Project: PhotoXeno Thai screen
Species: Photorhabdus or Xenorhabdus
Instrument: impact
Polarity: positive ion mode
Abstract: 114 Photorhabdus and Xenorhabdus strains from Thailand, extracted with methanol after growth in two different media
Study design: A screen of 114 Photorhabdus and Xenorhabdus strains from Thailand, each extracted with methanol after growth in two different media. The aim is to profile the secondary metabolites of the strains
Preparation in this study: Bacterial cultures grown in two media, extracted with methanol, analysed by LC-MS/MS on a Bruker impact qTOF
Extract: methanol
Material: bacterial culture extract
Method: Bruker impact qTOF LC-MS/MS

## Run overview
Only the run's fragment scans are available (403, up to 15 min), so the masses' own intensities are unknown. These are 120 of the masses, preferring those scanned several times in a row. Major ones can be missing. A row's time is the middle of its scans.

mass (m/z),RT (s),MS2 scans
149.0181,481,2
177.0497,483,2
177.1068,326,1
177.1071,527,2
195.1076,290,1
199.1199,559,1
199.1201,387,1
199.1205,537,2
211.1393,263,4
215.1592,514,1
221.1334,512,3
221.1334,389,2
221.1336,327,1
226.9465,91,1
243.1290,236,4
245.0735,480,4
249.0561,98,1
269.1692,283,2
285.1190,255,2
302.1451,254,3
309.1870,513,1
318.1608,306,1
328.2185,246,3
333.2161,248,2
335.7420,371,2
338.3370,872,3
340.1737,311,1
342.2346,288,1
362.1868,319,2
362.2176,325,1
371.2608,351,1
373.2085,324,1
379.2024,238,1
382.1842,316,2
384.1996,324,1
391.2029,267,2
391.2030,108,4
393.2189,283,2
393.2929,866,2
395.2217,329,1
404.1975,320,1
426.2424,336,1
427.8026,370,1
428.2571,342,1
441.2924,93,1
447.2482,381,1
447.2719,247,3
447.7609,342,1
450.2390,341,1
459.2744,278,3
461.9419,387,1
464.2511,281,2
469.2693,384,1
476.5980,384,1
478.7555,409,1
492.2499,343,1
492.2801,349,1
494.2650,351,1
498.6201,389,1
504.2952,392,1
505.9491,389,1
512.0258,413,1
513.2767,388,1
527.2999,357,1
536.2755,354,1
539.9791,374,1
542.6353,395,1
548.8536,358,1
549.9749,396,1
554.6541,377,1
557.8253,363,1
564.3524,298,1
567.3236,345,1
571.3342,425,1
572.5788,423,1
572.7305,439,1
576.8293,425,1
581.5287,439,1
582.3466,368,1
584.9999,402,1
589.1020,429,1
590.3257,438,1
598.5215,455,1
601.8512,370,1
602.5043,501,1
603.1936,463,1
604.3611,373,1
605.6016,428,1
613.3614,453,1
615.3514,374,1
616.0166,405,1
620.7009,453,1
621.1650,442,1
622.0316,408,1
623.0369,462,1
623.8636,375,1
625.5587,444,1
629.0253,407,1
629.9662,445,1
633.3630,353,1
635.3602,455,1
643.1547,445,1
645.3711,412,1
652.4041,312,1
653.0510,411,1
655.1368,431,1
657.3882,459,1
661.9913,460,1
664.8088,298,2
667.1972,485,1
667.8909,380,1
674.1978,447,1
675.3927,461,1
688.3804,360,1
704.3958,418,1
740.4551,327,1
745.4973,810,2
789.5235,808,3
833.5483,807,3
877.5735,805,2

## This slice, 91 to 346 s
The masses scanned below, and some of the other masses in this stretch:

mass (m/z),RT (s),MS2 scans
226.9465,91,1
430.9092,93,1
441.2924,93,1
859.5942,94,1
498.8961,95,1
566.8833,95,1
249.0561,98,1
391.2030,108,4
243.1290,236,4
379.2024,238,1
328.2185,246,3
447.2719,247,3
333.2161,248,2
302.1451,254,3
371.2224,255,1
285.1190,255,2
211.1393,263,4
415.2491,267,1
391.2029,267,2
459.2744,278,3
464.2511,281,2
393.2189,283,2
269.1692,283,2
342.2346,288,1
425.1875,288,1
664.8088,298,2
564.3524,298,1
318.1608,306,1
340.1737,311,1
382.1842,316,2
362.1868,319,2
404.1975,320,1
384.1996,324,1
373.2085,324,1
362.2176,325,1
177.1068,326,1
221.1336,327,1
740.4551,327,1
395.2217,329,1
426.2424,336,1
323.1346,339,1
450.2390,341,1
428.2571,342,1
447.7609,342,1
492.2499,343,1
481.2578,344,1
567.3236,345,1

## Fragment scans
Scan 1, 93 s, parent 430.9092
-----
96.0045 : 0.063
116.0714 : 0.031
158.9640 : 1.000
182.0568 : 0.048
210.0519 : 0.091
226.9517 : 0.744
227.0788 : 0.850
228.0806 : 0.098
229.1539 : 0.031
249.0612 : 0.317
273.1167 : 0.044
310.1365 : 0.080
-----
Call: Reads as inorganic or metal-containing ion. A better scan would help confirm this.

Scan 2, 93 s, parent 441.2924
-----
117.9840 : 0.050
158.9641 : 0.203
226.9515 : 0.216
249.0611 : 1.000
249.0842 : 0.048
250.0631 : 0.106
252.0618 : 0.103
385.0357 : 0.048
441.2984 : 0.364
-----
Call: Tentative composition C26H42NaO4+. This spectrum alone may not be enough to confirm it. Much of the strong signal is not assigned to this ion.

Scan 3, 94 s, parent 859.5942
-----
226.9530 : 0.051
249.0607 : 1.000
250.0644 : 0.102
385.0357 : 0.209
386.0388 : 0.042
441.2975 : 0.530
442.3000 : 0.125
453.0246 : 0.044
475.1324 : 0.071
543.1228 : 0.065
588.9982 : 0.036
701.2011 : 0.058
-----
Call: Tentative composition C52H84NaO8+. A better scan would help confirm this.
Chance of each structure for C26H42O4 [2M+Na]+:
  Diisononyl phthalate, CC(C)CCCCCCOC(=O)c1ccccc1C(=O)OCCCCCCC(C)C 0.18
  bis(2,4-dimethylheptyl) benzene-1,2-dicarboxylate, CCCC(C)CC(C)COC(=O)c1ccccc1C(=O)OCC(C)CC(C)CCC 0.07
  Bis(3,5,5-trimethylhexyl) phthalate, CC(CCOC(=O)c1ccccc1C(=O)OCCC(C)CC(C)(C)C)CC(C)(C)C 0.06
  Dinonyl phthalate, CCCCCCCCCOC(=O)c1ccccc1C(=O)OCCCCCCCCC 0.04
  bis(2,6-dimethylheptyl) benzene-1,2-dicarboxylate, CC(C)CCCC(C)COC(=O)c1ccccc1C(=O)OCC(C)CCCC(C)C 0.03
  something else 0.62
Assigned peaks:
  m/z 249.0607 C9H13O8+

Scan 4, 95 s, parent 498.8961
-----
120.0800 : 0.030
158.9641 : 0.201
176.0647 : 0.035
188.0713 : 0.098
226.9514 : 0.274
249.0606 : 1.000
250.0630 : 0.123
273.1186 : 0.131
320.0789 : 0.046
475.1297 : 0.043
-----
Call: Reads as inorganic or metal-containing ion. A better scan would help confirm this.

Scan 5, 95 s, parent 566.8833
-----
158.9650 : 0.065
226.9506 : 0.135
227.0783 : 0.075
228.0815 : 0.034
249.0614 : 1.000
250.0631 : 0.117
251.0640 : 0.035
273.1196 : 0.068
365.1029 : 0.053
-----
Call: Likely salt cluster ion: C8O8F12Na5+. A better scan would help confirm this.

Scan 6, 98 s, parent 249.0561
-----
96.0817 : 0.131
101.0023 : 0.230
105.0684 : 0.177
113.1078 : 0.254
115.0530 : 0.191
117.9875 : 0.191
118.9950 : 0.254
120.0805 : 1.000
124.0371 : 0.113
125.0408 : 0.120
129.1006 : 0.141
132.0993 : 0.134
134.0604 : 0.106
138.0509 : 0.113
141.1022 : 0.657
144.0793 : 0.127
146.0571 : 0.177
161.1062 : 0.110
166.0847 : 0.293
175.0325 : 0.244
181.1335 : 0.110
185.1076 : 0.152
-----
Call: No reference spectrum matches. Formula: undetermined. By mass alone: 113.1078 C6H13N2+, 96.0817 C6H10N+.

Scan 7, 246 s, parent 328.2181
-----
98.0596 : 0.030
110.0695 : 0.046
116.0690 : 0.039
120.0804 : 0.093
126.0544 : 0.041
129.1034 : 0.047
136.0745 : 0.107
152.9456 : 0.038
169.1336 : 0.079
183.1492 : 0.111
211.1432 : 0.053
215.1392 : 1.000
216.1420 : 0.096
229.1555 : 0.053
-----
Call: [M+H]+ of C16H29N3O4; a weak lead is Ile-Pro-Val, CCC(C)C(N)C(=O)N1CCCC1C(=O)NC(C(=O)O)C(C)C or something close to it.
Chance of each structure for C16H29N3O4 [M+H]+:
  Ile-Pro-Val, CCC(C)C(N)C(=O)N1CCCC1C(=O)NC(C(=O)O)C(C)C 0.31
  Leu-Pro-Val, CC(C)CC(N)C(=O)N1CCCC1C(=O)NC(C(=O)O)C(C)C 0.06
  Diprotin B, CC(C)CC(NC(=O)C1CCCN1C(=O)C(N)C(C)C)C(=O)O 0.04
  something else 0.59
Assigned peaks:
  m/z 215.1392 C10H19N2O3+
  m/z 211.1432 C11H19N2O2+
  m/z 183.1492 C10H19N2O+
  m/z 169.1336 C9H17N2O+
  m/z 136.0745 C8H10NO+
  m/z 129.1034 C6H13N2O+
  m/z 126.0544 C6H8NO2+
  m/z 120.0804 C8H10N+
  m/z 110.0695 C5H8N3+

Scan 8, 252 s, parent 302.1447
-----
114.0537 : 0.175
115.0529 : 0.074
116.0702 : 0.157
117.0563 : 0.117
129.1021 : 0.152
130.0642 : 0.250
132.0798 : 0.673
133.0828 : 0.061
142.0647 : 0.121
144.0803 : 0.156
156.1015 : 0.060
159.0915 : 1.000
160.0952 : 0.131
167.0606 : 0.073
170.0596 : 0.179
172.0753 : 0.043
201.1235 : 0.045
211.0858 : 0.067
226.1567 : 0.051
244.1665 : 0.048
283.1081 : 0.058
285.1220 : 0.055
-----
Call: [M+H]+ of C16H19N3O3; probably trp-pro, NC(Cc1c[nH]c2ccccc12)C(=O)N1CCCC1C(=O)O or a near isomer. Class: Carboxylic acids and derivatives.
Assigned peaks:
  m/z 285.1220 C16H17N2O3+ (NH3 lost)
  m/z 211.0858 C13H11N2O+ (C3H9NO2 lost)
  m/z 172.0753 C11H10NO+
  m/z 170.0596 C11H8NO+
  m/z 167.0606 C11H7N2+
  m/z 159.0915 C10H11N2+
  m/z 156.1015 C8H14NO2+
  m/z 142.0647 C10H8N+
  m/z 132.0798 C9H10N+
  m/z 130.0642 C9H8N+
  m/z 129.1021 C6H13N2O+
  m/z 116.0702 C5H10NO2+
  m/z 115.0529 C9H7+
  m/z 114.0537 C5H8NO2+

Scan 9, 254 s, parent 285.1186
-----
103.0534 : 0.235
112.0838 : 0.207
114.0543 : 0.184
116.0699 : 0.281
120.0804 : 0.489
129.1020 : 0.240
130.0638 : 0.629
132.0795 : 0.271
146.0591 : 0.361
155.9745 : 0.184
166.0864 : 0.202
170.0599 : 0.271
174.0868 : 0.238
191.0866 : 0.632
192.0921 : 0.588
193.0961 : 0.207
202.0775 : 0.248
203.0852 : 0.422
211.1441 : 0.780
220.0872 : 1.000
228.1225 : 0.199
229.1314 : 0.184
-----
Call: Elutes with scan 8, and the two masses fit one molecule, C16H19N3O3, as [M+H]+ there and [M+H-NH3]+ here. Going by this scan only: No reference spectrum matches. Formula: undetermined. By mass alone: 116.0699 C5H10NO2+.

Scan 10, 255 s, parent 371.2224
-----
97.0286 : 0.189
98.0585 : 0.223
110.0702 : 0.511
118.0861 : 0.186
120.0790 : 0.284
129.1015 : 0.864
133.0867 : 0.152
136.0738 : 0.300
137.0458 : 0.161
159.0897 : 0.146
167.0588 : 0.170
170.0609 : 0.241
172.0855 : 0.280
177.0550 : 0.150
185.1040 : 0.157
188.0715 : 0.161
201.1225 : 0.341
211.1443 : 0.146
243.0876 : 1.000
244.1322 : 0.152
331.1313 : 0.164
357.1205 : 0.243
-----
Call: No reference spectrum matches. Formula: undetermined. By mass alone: 118.0861 C5H12NO2+.

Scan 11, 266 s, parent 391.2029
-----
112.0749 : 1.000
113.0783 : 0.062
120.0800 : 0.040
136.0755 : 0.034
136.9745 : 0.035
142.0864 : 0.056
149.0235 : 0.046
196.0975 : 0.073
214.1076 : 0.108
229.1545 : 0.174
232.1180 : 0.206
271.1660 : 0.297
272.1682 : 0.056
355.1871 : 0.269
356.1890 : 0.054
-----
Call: Ion C17H31N2O8+, likely [M+H]+ of C17H30N2O8; structure open. Class: Carboxylic acids and derivatives.
Assigned peaks:
  m/z 355.1871 C17H27N2O6+ (2 H2O lost)
  m/z 271.1660 C13H23N2O4+
  m/z 229.1545 C11H21N2O3+
  m/z 214.1076 C10H16NO4+
  m/z 196.0975 C10H14NO3+
  m/z 149.0235 C8H5O3+
  m/z 142.0864 C7H12NO2+
  m/z 112.0749 C6H10NO+

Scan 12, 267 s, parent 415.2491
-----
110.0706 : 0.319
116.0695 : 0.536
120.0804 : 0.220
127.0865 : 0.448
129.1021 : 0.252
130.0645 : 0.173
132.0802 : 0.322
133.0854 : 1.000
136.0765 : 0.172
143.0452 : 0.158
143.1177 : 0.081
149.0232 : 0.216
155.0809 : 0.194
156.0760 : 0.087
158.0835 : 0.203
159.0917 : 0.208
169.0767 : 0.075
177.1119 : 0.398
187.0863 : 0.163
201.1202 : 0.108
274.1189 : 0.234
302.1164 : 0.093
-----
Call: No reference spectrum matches. Formula: undetermined. By mass alone: 116.0695 C5H10NO2+.

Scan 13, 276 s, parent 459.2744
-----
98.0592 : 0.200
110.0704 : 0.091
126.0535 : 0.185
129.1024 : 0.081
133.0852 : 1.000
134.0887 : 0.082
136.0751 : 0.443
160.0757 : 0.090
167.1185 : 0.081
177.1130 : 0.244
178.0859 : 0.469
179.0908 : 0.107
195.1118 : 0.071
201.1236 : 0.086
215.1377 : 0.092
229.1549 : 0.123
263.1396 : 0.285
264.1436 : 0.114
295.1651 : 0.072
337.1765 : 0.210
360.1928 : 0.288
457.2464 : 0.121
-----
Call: Tentatively decaethylene glycol, OCCOCCOCCOCCOCCOCCOCCOCCOCCOCCO (C20H42O11, [M+H]+). Much of the strong signal is not assigned to this ion.

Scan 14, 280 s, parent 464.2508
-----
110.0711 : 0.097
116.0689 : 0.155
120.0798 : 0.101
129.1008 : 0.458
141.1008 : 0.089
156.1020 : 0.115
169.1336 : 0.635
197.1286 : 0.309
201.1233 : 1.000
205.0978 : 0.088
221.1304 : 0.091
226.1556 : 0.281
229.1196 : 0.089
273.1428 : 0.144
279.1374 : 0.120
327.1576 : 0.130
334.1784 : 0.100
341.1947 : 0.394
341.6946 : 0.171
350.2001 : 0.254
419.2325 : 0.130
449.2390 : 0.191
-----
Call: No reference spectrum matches. Tentative formulas, best first: C27H34N3O4+, score 0.16. Losses from the precursor: CH3NO to 419.2325. By mass alone: 116.0689 C5H10NO2+.

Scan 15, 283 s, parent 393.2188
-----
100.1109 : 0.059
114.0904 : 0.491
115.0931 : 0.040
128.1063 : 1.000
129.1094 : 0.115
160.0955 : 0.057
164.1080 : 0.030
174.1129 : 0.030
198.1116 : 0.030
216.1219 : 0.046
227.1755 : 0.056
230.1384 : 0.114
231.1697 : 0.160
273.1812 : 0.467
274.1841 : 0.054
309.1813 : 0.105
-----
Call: Tentative composition C17H33N2O8+.
Assigned peaks:
  m/z 273.1812 C13H25N2O4+
  m/z 231.1697 C11H23N2O3+
  m/z 230.1384 C11H20NO4+
  m/z 227.1755 C12H23N2O2+
  m/z 216.1219 C10H18NO4+
  m/z 160.0955 C7H14NO3+
  m/z 128.1063 C7H14NO+
  m/z 114.0904 C6H12NO+
  m/z 100.1109 C6H14N+

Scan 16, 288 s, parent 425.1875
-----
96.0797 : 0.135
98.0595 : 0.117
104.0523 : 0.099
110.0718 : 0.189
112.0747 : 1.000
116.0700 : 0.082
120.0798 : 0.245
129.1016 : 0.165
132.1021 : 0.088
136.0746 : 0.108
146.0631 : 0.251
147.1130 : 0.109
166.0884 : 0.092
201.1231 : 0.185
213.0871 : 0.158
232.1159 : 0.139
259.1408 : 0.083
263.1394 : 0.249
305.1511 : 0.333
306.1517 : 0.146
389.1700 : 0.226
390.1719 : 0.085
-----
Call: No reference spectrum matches. Tentative formulas, best first: C24H29N2O3S+, score 0.19. Losses from the precursor: 2 H2O to 389.1700, C6H10O5 to 263.1394. By mass alone: 116.0700 C5H10NO2+.

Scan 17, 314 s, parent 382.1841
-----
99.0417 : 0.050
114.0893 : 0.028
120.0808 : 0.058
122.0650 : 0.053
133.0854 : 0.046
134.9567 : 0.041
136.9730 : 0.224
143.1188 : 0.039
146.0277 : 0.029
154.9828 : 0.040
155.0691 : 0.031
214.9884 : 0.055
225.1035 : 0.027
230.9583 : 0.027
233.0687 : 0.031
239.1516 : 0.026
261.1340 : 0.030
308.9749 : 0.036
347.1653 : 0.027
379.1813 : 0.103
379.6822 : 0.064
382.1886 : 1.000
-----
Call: Tentative composition C19H28NO7+. A better scan would help confirm this.

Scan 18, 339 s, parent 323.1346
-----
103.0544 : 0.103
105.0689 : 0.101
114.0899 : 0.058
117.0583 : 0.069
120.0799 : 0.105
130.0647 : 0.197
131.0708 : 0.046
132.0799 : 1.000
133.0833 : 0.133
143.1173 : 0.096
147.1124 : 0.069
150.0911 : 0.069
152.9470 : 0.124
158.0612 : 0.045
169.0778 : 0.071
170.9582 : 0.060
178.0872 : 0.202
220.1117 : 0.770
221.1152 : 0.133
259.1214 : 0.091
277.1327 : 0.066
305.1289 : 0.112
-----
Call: Ion C19H19N2O3+, likely [M+H]+ of C19H18N2O3; structure open.
Chance of each structure for C19H18N2O3 [M+H]+:
  O=C(CNC(Cc1ccccc1)C(=O)O)c1c[nH]c2ccccc12 (in silico) 0.19
  something else 0.81
Assigned peaks:
  m/z 305.1289 C19H17N2O2+ (H2O lost)
  m/z 277.1327 C18H17N2O+ (CH2O2 lost)
  m/z 259.1214 C18H15N2+ (CH2O2 + H2O lost)
  m/z 220.1117 C16H14N+
  m/z 178.0872 C10H12NO2+
  m/z 150.0911 C9H12NO+
  m/z 132.0799 C9H10N+
  m/z 130.0647 C9H8N+
  m/z 120.0799 C8H10N+
  m/z 114.0899 C6H12NO+
  m/z 105.0689 C8H9+
  m/z 103.0544 C8H7+

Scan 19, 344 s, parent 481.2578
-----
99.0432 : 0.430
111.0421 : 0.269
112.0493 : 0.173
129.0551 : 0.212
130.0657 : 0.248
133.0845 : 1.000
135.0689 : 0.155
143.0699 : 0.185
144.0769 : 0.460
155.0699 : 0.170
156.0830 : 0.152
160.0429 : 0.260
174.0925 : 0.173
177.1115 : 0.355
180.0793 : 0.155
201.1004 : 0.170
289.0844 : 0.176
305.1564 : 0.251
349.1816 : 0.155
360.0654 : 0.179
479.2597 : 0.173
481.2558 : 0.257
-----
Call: Tentatively decaethylene glycol, OCCOCCOCCOCCOCCOCCOCCOCCOCCOCCO (C20H42O11, [M+Na]+). A better scan would help confirm this.
Chance of each structure for C20H42O11 [M+Na]+:
  decaethylene glycol, OCCOCCOCCOCCOCCOCCOCCOCCOCCOCCO 0.63
  something else 0.37
Assigned peaks:
  m/z 481.2558 C20H42NaO11+ precursor
  m/z 349.1816 C14H30NaO8+
  m/z 305.1564 C12H26NaO7+
  m/z 155.0699 C8H11O3+
  m/z 143.0699 C7H11O3+
  m/z 129.0551 C6H9O3+
  m/z 99.0432 C5H7O2+

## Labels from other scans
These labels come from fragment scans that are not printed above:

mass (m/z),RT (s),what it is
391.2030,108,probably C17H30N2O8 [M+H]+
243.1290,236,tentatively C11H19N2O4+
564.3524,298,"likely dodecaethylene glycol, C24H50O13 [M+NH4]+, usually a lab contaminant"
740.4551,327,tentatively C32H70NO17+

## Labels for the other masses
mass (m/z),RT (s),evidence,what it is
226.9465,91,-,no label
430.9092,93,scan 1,probably an inorganic or metal-containing ion
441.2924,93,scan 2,tentatively C26H42NaO4+ (the spectrum may be mixed)
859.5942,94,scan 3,tentatively C52H84NaO8+
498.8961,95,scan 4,probably an inorganic or metal-containing ion
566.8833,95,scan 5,probably a salt cluster ion
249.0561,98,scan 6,no label
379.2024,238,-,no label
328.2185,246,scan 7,"tentatively Ile-Pro-Val or an isomer, C16H29N3O4 [M+H]+"
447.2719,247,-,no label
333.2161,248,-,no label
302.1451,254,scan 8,"likely trp-pro or an isomer, C16H19N3O3 [M+H]+"
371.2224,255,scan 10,no label
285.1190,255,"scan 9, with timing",probably [M+H-NH3]+ of the molecule that gives 302.1451 (likely trp-pro or an isomer)
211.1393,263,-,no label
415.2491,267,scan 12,no label
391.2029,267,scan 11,probably C17H30N2O8 [M+H]+
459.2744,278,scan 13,"tentatively decaethylene glycol, C20H42O11 [M+H]+ (the spectrum may be mixed), usually a lab contaminant"
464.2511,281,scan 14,no label
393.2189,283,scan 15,tentatively C17H33N2O8+
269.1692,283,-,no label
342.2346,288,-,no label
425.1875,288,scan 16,no label
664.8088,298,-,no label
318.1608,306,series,"likely an ethoxylated polymer, one of a series 44.026 Da apart in neutral mass"
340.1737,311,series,"likely an ethoxylated polymer, one of a series 44.026 Da apart in neutral mass"
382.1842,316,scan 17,"tentatively C19H28NO7+, in a PEG-type series, so probably a contaminant"
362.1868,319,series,"likely an ethoxylated polymer, one of a series 44.026 Da apart in neutral mass"
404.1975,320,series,"likely an ethoxylated polymer, one of a series 44.026 Da apart in neutral mass"
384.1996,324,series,"likely an ethoxylated polymer, one of a series 44.026 Da apart in neutral mass"
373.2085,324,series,"likely an ethoxylated polymer, one of a series 44.026 Da apart in neutral mass"
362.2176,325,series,"likely an ethoxylated polymer, one of a series 44.026 Da apart in neutral mass"
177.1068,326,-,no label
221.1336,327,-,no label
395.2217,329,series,"likely an ethoxylated polymer, one of a series 44.026 Da apart in neutral mass"
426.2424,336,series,"likely an ethoxylated polymer, one of a series 44.026 Da apart in neutral mass"
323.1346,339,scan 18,probably C19H18N2O3 [M+H]+
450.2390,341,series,"likely an ethoxylated polymer, one of a series 44.026 Da apart in neutral mass"
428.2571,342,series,"likely an ethoxylated polymer, one of a series 44.026 Da apart in neutral mass"
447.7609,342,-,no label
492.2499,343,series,"likely an ethoxylated polymer, one of a series 44.026 Da apart in neutral mass"
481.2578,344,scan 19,"tentatively decaethylene glycol, C20H42O11 [M+Na]+, usually a lab contaminant"
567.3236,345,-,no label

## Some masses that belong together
- At 254 s, 2 masses probably come from one molecule, likely trp-pro or an isomer (C16H19N3O3): 302.1451 [M+H]+ and 285.1190 [M+H-NH3]+.